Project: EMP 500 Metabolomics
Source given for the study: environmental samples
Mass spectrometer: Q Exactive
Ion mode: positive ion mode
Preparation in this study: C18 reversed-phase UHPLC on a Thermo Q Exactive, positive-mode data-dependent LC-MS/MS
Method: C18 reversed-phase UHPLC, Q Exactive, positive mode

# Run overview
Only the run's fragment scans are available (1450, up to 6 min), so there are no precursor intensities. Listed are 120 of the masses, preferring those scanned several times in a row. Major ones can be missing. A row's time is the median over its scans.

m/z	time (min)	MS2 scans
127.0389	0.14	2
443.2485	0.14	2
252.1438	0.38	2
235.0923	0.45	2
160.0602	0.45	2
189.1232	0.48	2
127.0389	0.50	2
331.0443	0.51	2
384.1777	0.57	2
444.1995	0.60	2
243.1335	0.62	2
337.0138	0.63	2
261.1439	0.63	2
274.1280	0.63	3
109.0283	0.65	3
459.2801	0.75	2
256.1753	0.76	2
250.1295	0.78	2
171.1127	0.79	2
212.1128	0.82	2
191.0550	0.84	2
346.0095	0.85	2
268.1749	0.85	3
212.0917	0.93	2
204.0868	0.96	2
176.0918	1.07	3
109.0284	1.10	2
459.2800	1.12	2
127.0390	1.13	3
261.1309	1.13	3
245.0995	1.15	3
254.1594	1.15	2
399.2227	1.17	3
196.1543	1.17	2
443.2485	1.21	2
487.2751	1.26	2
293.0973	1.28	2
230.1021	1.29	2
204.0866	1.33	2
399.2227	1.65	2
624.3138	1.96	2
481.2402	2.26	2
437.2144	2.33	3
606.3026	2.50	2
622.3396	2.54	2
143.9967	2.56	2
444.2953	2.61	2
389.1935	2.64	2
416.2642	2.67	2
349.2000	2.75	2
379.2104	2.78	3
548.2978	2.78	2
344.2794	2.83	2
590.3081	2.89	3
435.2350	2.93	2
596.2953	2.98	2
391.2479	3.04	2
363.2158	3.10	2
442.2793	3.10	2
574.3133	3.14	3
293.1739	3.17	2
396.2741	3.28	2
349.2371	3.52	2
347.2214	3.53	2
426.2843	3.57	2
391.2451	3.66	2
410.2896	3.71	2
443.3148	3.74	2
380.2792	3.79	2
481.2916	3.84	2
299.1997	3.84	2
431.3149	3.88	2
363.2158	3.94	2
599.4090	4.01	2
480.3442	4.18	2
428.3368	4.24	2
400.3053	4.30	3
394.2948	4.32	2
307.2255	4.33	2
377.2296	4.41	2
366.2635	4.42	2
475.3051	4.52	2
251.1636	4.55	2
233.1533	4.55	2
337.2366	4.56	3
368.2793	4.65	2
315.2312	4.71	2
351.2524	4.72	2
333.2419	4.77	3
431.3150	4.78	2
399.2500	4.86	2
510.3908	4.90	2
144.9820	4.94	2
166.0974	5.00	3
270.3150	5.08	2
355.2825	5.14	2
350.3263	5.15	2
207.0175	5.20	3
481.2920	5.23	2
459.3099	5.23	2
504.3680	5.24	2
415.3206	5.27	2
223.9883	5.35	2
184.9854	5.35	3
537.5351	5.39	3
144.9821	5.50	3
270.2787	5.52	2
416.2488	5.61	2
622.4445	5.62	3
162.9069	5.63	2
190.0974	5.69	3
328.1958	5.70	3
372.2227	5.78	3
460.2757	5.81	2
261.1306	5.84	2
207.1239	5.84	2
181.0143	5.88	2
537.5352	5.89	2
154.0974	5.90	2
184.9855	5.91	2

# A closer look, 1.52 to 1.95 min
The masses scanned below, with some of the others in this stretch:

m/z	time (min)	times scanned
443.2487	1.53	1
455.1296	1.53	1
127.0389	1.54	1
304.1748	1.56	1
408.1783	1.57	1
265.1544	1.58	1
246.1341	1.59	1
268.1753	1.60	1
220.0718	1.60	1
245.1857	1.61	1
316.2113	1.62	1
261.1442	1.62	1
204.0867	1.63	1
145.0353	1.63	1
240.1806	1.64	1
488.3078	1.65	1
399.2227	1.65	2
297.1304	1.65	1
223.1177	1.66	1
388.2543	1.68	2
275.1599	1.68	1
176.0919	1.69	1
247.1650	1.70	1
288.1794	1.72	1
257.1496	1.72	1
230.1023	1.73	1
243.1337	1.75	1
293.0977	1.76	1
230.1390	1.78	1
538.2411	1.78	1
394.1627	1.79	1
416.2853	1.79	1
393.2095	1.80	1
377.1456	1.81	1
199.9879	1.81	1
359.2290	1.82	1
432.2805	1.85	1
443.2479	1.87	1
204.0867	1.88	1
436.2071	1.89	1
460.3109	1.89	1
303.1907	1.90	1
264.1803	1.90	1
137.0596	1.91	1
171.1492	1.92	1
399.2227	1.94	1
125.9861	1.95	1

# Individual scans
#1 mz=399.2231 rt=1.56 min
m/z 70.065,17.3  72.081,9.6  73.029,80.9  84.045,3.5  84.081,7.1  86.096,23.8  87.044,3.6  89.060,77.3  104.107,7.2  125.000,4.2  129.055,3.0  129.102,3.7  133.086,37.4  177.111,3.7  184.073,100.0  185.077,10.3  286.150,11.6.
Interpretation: Small ions: 133.086 C6H13O3+, 104.107 C5H14NO+, 89.060 C4H9O2+, 86.096 C5H12N+, 84.081 C5H10N+, 73.029 C3H5O2+, 72.081 C4H10N+, 70.065 C4H8N+. Possible markers: 133.086 (polyethylene glycol unit), 89.060 (polyethylene glycol unit), 70.065 (proline immonium).

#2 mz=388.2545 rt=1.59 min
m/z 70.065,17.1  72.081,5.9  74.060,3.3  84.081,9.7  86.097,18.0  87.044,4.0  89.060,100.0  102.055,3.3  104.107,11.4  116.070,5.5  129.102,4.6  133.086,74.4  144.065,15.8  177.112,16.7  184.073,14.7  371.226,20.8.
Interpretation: [M+NH4]+ of C16H34O9, probably Octaethylene glycol, OCCOCCOCCOCCOCCOCCOCCOCCO. Confidence 0.88. Class: Organooxygen compounds.
Fragment ions:
371.226: C16H35O9+ (NH3 lost)
177.112: C8H17O4+ (piece *CCOCCOCCOCCO)
133.086: C6H13O3+ (piece *CCOCCOCCO)
89.060: C4H9O2+ (piece *CCOCCO)
87.044: C4H7O2+
Chance of each structure for C16H34O9 [M+NH4]+:
Octaethylene glycol, OCCOCCOCCOCCOCCOCCOCCOCCO 0.88
other 0.12

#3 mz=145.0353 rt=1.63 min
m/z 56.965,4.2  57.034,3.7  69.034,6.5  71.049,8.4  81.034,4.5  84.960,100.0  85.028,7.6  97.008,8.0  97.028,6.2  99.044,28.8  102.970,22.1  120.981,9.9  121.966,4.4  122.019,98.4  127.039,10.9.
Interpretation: Small ions: 99.044 C5H7O2+, 97.028 C5H5O2+, 85.028 C4H5O2+, 71.049 C4H7O+, 69.034 C4H5O+.

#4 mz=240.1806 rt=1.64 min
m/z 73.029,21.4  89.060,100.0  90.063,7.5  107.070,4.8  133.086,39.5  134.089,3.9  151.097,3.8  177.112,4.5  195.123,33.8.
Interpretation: [M+NH4]+ of C10H22O5; a weak lead is 3,6,9,12-Tetraoxatetradecan-1-ol, CCOCCOCCOCCOCCO or something close to it. Confidence 0.52.
Fragment ions:
195.123: C8H19O5+ (C2H7N lost)
177.112: C8H17O4+
107.070: C4H11O3+ (C6H15NO2 lost)
89.060: C4H9O2+
73.029: C3H5O2+
Chance of each structure for C10H22O5 [M+NH4]+:
3,6,9,12-Tetraoxatetradecan-1-ol, CCOCCOCCOCCOCCO 0.45
other 0.55

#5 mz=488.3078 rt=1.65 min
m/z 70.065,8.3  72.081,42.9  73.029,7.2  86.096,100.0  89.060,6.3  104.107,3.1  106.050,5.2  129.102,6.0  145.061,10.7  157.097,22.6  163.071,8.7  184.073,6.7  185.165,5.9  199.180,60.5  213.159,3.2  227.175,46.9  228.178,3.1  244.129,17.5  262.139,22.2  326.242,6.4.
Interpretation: Candidate ion formulas, none certain: C22H42N5O7+, score 0.14. Small ions: 157.097 C7H13N2O2+, 145.061 C5H9N2O3+, 129.102 C6H13N2O+, 106.050 C3H8NO3+, 89.060 C4H9O2+, 86.096 C5H12N+, 73.029 C3H5O2+, 72.081 C4H10N+, 70.065 C4H8N+.

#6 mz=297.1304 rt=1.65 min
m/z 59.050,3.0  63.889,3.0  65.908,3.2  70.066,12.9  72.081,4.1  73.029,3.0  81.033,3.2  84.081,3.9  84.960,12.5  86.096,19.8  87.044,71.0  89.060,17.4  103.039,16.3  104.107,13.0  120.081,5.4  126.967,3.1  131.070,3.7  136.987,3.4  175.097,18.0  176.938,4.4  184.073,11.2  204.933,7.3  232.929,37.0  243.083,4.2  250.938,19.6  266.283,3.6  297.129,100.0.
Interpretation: Small ions: 120.081 C8H10N+, 104.107 C5H14NO+, 103.039 C4H7O3+, 89.060 C4H9O2+, 87.044 C4H7O2+, 86.096 C5H12N+, 84.081 C5H10N+, 72.081 C4H10N+, 70.066 C4H8N+. Possible markers: 104.107 (choline), 89.060 (polyethylene glycol unit), 70.066 (proline immonium).

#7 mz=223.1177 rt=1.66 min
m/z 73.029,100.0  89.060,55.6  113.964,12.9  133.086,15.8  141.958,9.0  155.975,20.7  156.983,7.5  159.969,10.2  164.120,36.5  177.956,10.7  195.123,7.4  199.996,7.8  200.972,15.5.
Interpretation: [M+H]+ of C9H18O6, probably 2-[2-[2-(2-hydroxyethoxy)ethoxy]ethoxy]ethyl formate, O=COCCOCCOCCOCCO. Confidence 0.76.
Fragment ions:
195.123: C8H19O5+ (CO lost)
133.086: C6H13O3+ (piece *CCOCCOCCO)
89.060: C4H9O2+ (piece *CCOCCO)
73.029: C3H5O2+ (C6H14O4 lost)
Chance of each structure for C9H18O6 [M+H]+:
2-[2-[2-(2-hydroxyethoxy)ethoxy]ethoxy]ethyl formate, O=COCCOCCOCCOCCO 0.76
other 0.24

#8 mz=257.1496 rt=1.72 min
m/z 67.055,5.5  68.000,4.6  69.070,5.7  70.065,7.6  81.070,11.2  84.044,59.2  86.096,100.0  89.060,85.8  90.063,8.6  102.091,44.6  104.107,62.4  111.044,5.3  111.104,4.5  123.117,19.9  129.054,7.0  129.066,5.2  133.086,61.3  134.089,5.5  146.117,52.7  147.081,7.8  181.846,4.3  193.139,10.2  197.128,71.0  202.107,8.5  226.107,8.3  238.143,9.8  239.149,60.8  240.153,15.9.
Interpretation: Best ion formula, uncertain: C12H21N2O4+. Confidence 0.51.
Fragment ions:
226.107: C11H16NO4+ (CH5N lost)
202.107: C9H16NO4+ (C3H5N lost)
197.128: C10H17N2O2+ (C2H4O2 lost)
147.081: C10H11O+
146.117: C7H16NO2+ (C5H5NO2 lost)
133.086: C6H13O3+ (C6H8N2O lost)
129.066: C5H9N2O2+ (C7H12O2 lost)
129.054: C6H9O3+ (C6H12N2O lost)
123.117: C9H15+ (C3H6N2O4 lost)
111.044: C6H7O2+ (C6H14N2O2 lost)
104.107: C5H14NO+ (C7H7NO3 lost)
102.091: C5H12NO+ (C7H9NO3 lost)
89.060: C4H9O2+ (C8H12N2O2 lost)
86.096: C5H12N+ (C7H9NO4 lost)
84.044: C4H6NO+ (C8H15NO3 lost)
81.070: C6H9+ (C6H12N2O4 lost)
70.065: C4H8N+ (C8H13NO4 lost)
69.070: C5H9+ (C7H12N2O4 lost)
67.055: C5H7+ (C7H14N2O4 lost)

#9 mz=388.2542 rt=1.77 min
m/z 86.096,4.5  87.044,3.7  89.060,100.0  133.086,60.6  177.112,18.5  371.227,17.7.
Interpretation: [M+NH4]+ of C16H34O9, probably Octaethylene glycol, OCCOCCOCCOCCOCCOCCOCCOCCO. Confidence 0.90.
Fragment ions:
371.227: C16H35O9+ (NH3 lost)
177.112: C8H17O4+ (piece *CCOCCOCCOCCO)
133.086: C6H13O3+ (piece *CCOCCOCCO)
89.060: C4H9O2+ (piece *CCOCCO)
Chance of each structure for C16H34O9 [M+NH4]+:
Octaethylene glycol, OCCOCCOCCOCCOCCOCCOCCOCCO 0.90
other 0.10

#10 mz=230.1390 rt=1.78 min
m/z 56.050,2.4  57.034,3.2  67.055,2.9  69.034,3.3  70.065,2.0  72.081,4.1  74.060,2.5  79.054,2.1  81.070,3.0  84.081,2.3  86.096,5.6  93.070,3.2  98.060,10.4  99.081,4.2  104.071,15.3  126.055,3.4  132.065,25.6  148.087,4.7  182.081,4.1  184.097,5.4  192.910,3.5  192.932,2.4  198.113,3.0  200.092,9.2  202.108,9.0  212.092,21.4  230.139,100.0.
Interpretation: Best ion formula, uncertain: C11H20NO4+. Confidence 0.68.
Fragment ions:
230.139: C11H20NO4+ precursor
202.108: C9H16NO4+ (C2H4 lost)
200.092: C9H14NO4+ (C2H6 lost)
198.113: C10H16NO3+ (CH4O lost)
184.097: C9H14NO3+ (C2H6O lost)
182.081: C9H12NO3+
132.065: C5H10NO3+ (C6H10O lost)
126.055: C6H8NO2+ (C5H12O2 lost)
104.071: C4H10NO2+ (C7H10O2 lost)
99.081: C6H11O+ (C5H9NO3 lost)
98.060: C5H8NO+ (C6H12O3 lost)
93.070: C7H9+ (C4H11NO4 lost)
86.096: C5H12N+ (C6H8O4 lost)
84.081: C5H10N+ (C6H10O4 lost)
81.070: C6H9+ (C5H11NO4 lost)
79.054: C6H7+ (C5H13NO4 lost)
74.060: C3H8NO+ (C8H12O3 lost)
72.081: C4H10N+ (C7H10O4 lost)
70.065: C4H8N+ (C7H12O4 lost)
69.034: C4H5O+ (C7H15NO3 lost)
67.055: C5H7+ (C6H13NO4 lost)
57.034: C3H5O+ (C8H15NO3 lost)
56.050: C3H6N+ (C8H14O4 lost)

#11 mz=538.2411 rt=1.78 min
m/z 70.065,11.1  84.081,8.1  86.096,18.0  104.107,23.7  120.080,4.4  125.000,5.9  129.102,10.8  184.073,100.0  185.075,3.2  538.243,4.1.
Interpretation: Small ions: 129.102 C6H13N2O+, 104.107 C5H14NO+, 86.096 C5H12N+, 84.081 C5H10N+, 70.065 C4H8N+. Possible markers: 104.107 (choline).

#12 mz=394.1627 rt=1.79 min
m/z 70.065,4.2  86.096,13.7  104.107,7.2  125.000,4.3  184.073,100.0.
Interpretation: Ion C16H21FN7O4+; neutral C16H20FN7O4, RDBE 10; structure open.
Fragment ions:
104.107: C5H14NO+
86.096: C5H12N+
70.065: C4H8N+

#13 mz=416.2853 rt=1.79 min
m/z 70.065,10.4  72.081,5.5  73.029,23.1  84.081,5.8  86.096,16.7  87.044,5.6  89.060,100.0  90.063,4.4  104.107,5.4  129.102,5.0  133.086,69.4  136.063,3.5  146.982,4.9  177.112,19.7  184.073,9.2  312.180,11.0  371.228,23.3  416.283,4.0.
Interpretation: Ion C18H42NO9+, likely [M+NH4]+ of C18H38O9; structure open. Confidence 0.79.
Fragment ions:
416.283: C18H42NO9+ precursor
371.228: C16H35O9+ (C2H7N lost)
177.112: C8H17O4+
133.086: C6H13O3+
89.060: C4H9O2+
87.044: C4H7O2+
73.029: C3H5O2+
Chance of each structure for C18H38O9 [M+NH4]+:
3,6,9,12,15,18,21,24-octaoxahexacosan-1-ol, CCOCCOCCOCCOCCOCCOCCOCCOCCO 0.41
other 0.59

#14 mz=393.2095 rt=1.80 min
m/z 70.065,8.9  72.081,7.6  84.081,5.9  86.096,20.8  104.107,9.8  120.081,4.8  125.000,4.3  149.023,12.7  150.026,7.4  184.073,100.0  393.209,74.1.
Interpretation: Small ions: 104.107 C5H14NO+, 86.096 C5H12N+, 84.081 C5H10N+, 72.081 C4H10N+, 70.065 C4H8N+.

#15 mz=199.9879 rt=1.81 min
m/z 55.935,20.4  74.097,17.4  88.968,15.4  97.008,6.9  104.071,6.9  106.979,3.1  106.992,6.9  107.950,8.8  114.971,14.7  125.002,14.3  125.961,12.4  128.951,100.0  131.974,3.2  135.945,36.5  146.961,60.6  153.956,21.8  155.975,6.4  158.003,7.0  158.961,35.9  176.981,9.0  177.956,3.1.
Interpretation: Likely inorganic or metal-containing ion. Confidence 0.80.

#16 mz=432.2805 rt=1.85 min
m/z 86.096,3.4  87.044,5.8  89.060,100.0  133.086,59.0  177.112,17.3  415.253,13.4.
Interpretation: [M+NH4]+ of C18H38O10, probably Nonaethylene glycol, OCCOCCOCCOCCOCCOCCOCCOCCOCCO. Confidence 0.88.
Fragment ions:
415.253: C18H39O10+ (NH3 lost)
177.112: C8H17O4+ (piece *CCOCCOCCOCCO)
133.086: C6H13O3+ (piece *CCOCCOCCO)
89.060: C4H9O2+ (piece *CCOCCO)
87.044: C4H7O2+
Chance of each structure for C18H38O10 [M+NH4]+:
Nonaethylene glycol, OCCOCCOCCOCCOCCOCCOCCOCCOCCO 0.88
other 0.12

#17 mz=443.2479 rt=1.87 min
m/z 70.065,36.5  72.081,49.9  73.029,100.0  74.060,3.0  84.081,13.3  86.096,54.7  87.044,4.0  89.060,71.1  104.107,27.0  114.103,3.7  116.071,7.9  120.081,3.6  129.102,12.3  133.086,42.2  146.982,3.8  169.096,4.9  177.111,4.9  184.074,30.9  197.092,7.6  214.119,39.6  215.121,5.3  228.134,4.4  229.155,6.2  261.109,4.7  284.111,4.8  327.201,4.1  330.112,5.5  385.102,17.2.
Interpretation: Small ions: 133.086 C6H13O3+, 129.102 C6H13N2O+, 116.071 C5H10NO2+, 104.107 C5H14NO+, 89.060 C4H9O2+, 86.096 C5H12N+, 84.081 C5H10N+, 73.029 C3H5O2+, 72.081 C4H10N+, 70.065 C4H8N+. Possible markers: 133.086 (polyethylene glycol unit), 104.107 (choline), 89.060 (polyethylene glycol unit).

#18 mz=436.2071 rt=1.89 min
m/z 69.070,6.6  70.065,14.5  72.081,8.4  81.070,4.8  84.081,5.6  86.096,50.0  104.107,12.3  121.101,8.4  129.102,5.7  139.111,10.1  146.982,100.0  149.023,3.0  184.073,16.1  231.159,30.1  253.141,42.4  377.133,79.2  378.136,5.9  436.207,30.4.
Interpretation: A weak lead: LPC 9:0;O, C17H36NO8P, [M+Na]+. Confidence 0.86.
Fragment ions:
436.207: C17H36NNaO8P+ precursor
377.133: C14H27NaO8P+ (C3H9N lost)
253.141: C12H22NaO4+ (C5H14NO4P lost)
231.159: C12H23O4+
146.982: C2H5NaO4P+
139.111: C9H15O+
121.101: C9H13+
104.107: C5H14NO+
86.096: C5H12N+
84.081: C5H10N+
81.070: C6H9+
72.081: C4H10N+
70.065: C4H8N+
69.070: C5H9+

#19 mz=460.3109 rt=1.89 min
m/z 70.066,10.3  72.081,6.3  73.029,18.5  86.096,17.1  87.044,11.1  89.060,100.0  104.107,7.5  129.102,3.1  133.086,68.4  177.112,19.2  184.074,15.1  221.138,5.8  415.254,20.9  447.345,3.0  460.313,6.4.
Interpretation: [M+NH4]+ of C20H42O10; best candidate, uncertain: PEG-10EO, CCOCCOCCOCCOCCOCCOCCOCCOCCOCCO. Confidence 0.52. Class: Organooxygen compounds.
Fragment ions:
460.313: C20H46NO10+ precursor
415.254: C18H39O10+ (C2H7N lost)
221.138: C10H21O5+
177.112: C8H17O4+
133.086: C6H13O3+
89.060: C4H9O2+
87.044: C4H7O2+
73.029: C3H5O2+
Chance of each structure for C20H42O10 [M+NH4]+:
PEG-10EO, CCOCCOCCOCCOCCOCCOCCOCCOCCOCCO 0.52
other 0.48

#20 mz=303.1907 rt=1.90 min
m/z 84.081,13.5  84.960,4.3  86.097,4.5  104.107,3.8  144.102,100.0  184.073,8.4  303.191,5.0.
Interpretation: Ion C14H27N2O5+, likely [M+H]+ of C14H26N2O5; structure open. Confidence 0.93. Class: Carboxylic acids and derivatives.
Fragment ions:
303.191: C14H27N2O5+ precursor
144.102: C7H14NO2+ (C7H13NO3 lost)
86.097: C5H12N+
84.081: C5H10N+

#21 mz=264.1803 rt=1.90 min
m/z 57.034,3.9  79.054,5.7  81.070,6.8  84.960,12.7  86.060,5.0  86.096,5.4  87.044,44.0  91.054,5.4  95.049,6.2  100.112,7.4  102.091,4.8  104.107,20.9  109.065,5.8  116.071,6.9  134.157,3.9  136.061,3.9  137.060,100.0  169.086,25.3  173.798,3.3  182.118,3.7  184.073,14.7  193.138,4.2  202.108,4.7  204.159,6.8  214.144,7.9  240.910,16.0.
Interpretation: Best ion formula, uncertain: C12H26NO5+. This spectrum alone may not be enough to confirm it. Confidence 0.65.
Fragment ions:
214.144: C11H20NO3+
204.159: C10H22NO3+ (C2H4O2 lost)
202.108: C9H16NO4+
169.086: C9H13O3+
137.060: C8H9O2+
109.065: C7H9O+
95.049: C6H7O+
91.054: C7H7+
87.044: C4H7O2+ (C8H19NO3 lost)
81.070: C6H9+
79.054: C6H7+

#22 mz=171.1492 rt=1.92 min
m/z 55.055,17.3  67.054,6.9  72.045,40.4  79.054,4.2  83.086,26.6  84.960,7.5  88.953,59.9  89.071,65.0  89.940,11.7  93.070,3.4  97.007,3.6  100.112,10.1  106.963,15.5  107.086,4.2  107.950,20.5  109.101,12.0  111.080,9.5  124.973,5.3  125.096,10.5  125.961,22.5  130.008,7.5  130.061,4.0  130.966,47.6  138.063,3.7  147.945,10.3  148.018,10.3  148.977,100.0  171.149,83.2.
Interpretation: Ion C9H19N2O+, likely [M+H]+ of C9H18N2O; structure open. Some main peaks are unassigned, so the spectrum may be mixed.

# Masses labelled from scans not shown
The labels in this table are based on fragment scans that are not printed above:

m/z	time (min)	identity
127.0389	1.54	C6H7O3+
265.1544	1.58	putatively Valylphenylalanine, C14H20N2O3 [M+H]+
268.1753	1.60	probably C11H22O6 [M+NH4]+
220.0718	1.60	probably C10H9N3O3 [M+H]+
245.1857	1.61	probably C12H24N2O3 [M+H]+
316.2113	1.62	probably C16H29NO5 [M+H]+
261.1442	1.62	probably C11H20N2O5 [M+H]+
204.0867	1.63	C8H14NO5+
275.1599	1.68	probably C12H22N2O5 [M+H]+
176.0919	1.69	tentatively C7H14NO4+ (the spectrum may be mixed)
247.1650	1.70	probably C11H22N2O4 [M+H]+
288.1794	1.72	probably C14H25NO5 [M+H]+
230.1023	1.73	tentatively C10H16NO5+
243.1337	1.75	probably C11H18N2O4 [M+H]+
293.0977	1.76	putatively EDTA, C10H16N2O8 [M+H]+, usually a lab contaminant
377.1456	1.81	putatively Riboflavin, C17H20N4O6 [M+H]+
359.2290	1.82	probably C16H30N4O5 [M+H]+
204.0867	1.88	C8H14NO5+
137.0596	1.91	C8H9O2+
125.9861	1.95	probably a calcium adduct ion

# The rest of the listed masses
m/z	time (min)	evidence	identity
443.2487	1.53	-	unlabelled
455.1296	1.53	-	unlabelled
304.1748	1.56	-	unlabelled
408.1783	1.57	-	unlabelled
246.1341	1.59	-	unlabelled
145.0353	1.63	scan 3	unlabelled
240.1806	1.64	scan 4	tentatively 3,6,9,12-Tetraoxatetradecan-1-ol or an isomer, C10H22O5 [M+NH4]+, usually a lab contaminant
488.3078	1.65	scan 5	unlabelled
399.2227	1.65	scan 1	unlabelled
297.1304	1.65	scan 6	unlabelled
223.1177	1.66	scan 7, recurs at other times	likely 2-[2-[2-(2-hydroxyethoxy)ethoxy]ethoxy]ethyl formate, C9H18O6 [M+H]+, usually a lab contaminant (perhaps background, or a peak's tail)
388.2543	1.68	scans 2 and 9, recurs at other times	likely Octaethylene glycol, C16H34O9 [M+NH4]+, usually a lab contaminant (perhaps background, or a peak's tail)
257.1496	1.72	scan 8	tentatively C12H21N2O4+
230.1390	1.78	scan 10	tentatively C11H20NO4+
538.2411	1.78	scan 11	unlabelled
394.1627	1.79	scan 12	C16H21FN7O4+
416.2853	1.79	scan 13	probably C18H38O9 [M+NH4]+
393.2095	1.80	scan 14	unlabelled
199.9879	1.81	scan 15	probably an inorganic or metal-containing ion
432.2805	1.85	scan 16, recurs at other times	likely Nonaethylene glycol, C18H38O10 [M+NH4]+, usually a lab contaminant (perhaps background, or a peak's tail)
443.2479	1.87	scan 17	unlabelled
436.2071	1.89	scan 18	tentatively LPC 9:0;O, C17H36NO8P [M+Na]+
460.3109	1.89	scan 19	tentatively PEG-10EO, C20H42O10 [M+NH4]+, usually a lab contaminant
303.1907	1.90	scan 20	probably C14H26N2O5 [M+H]+
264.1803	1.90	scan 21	tentatively C12H26NO5+
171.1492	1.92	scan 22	probably C9H18N2O [M+H]+ (the spectrum may be mixed)
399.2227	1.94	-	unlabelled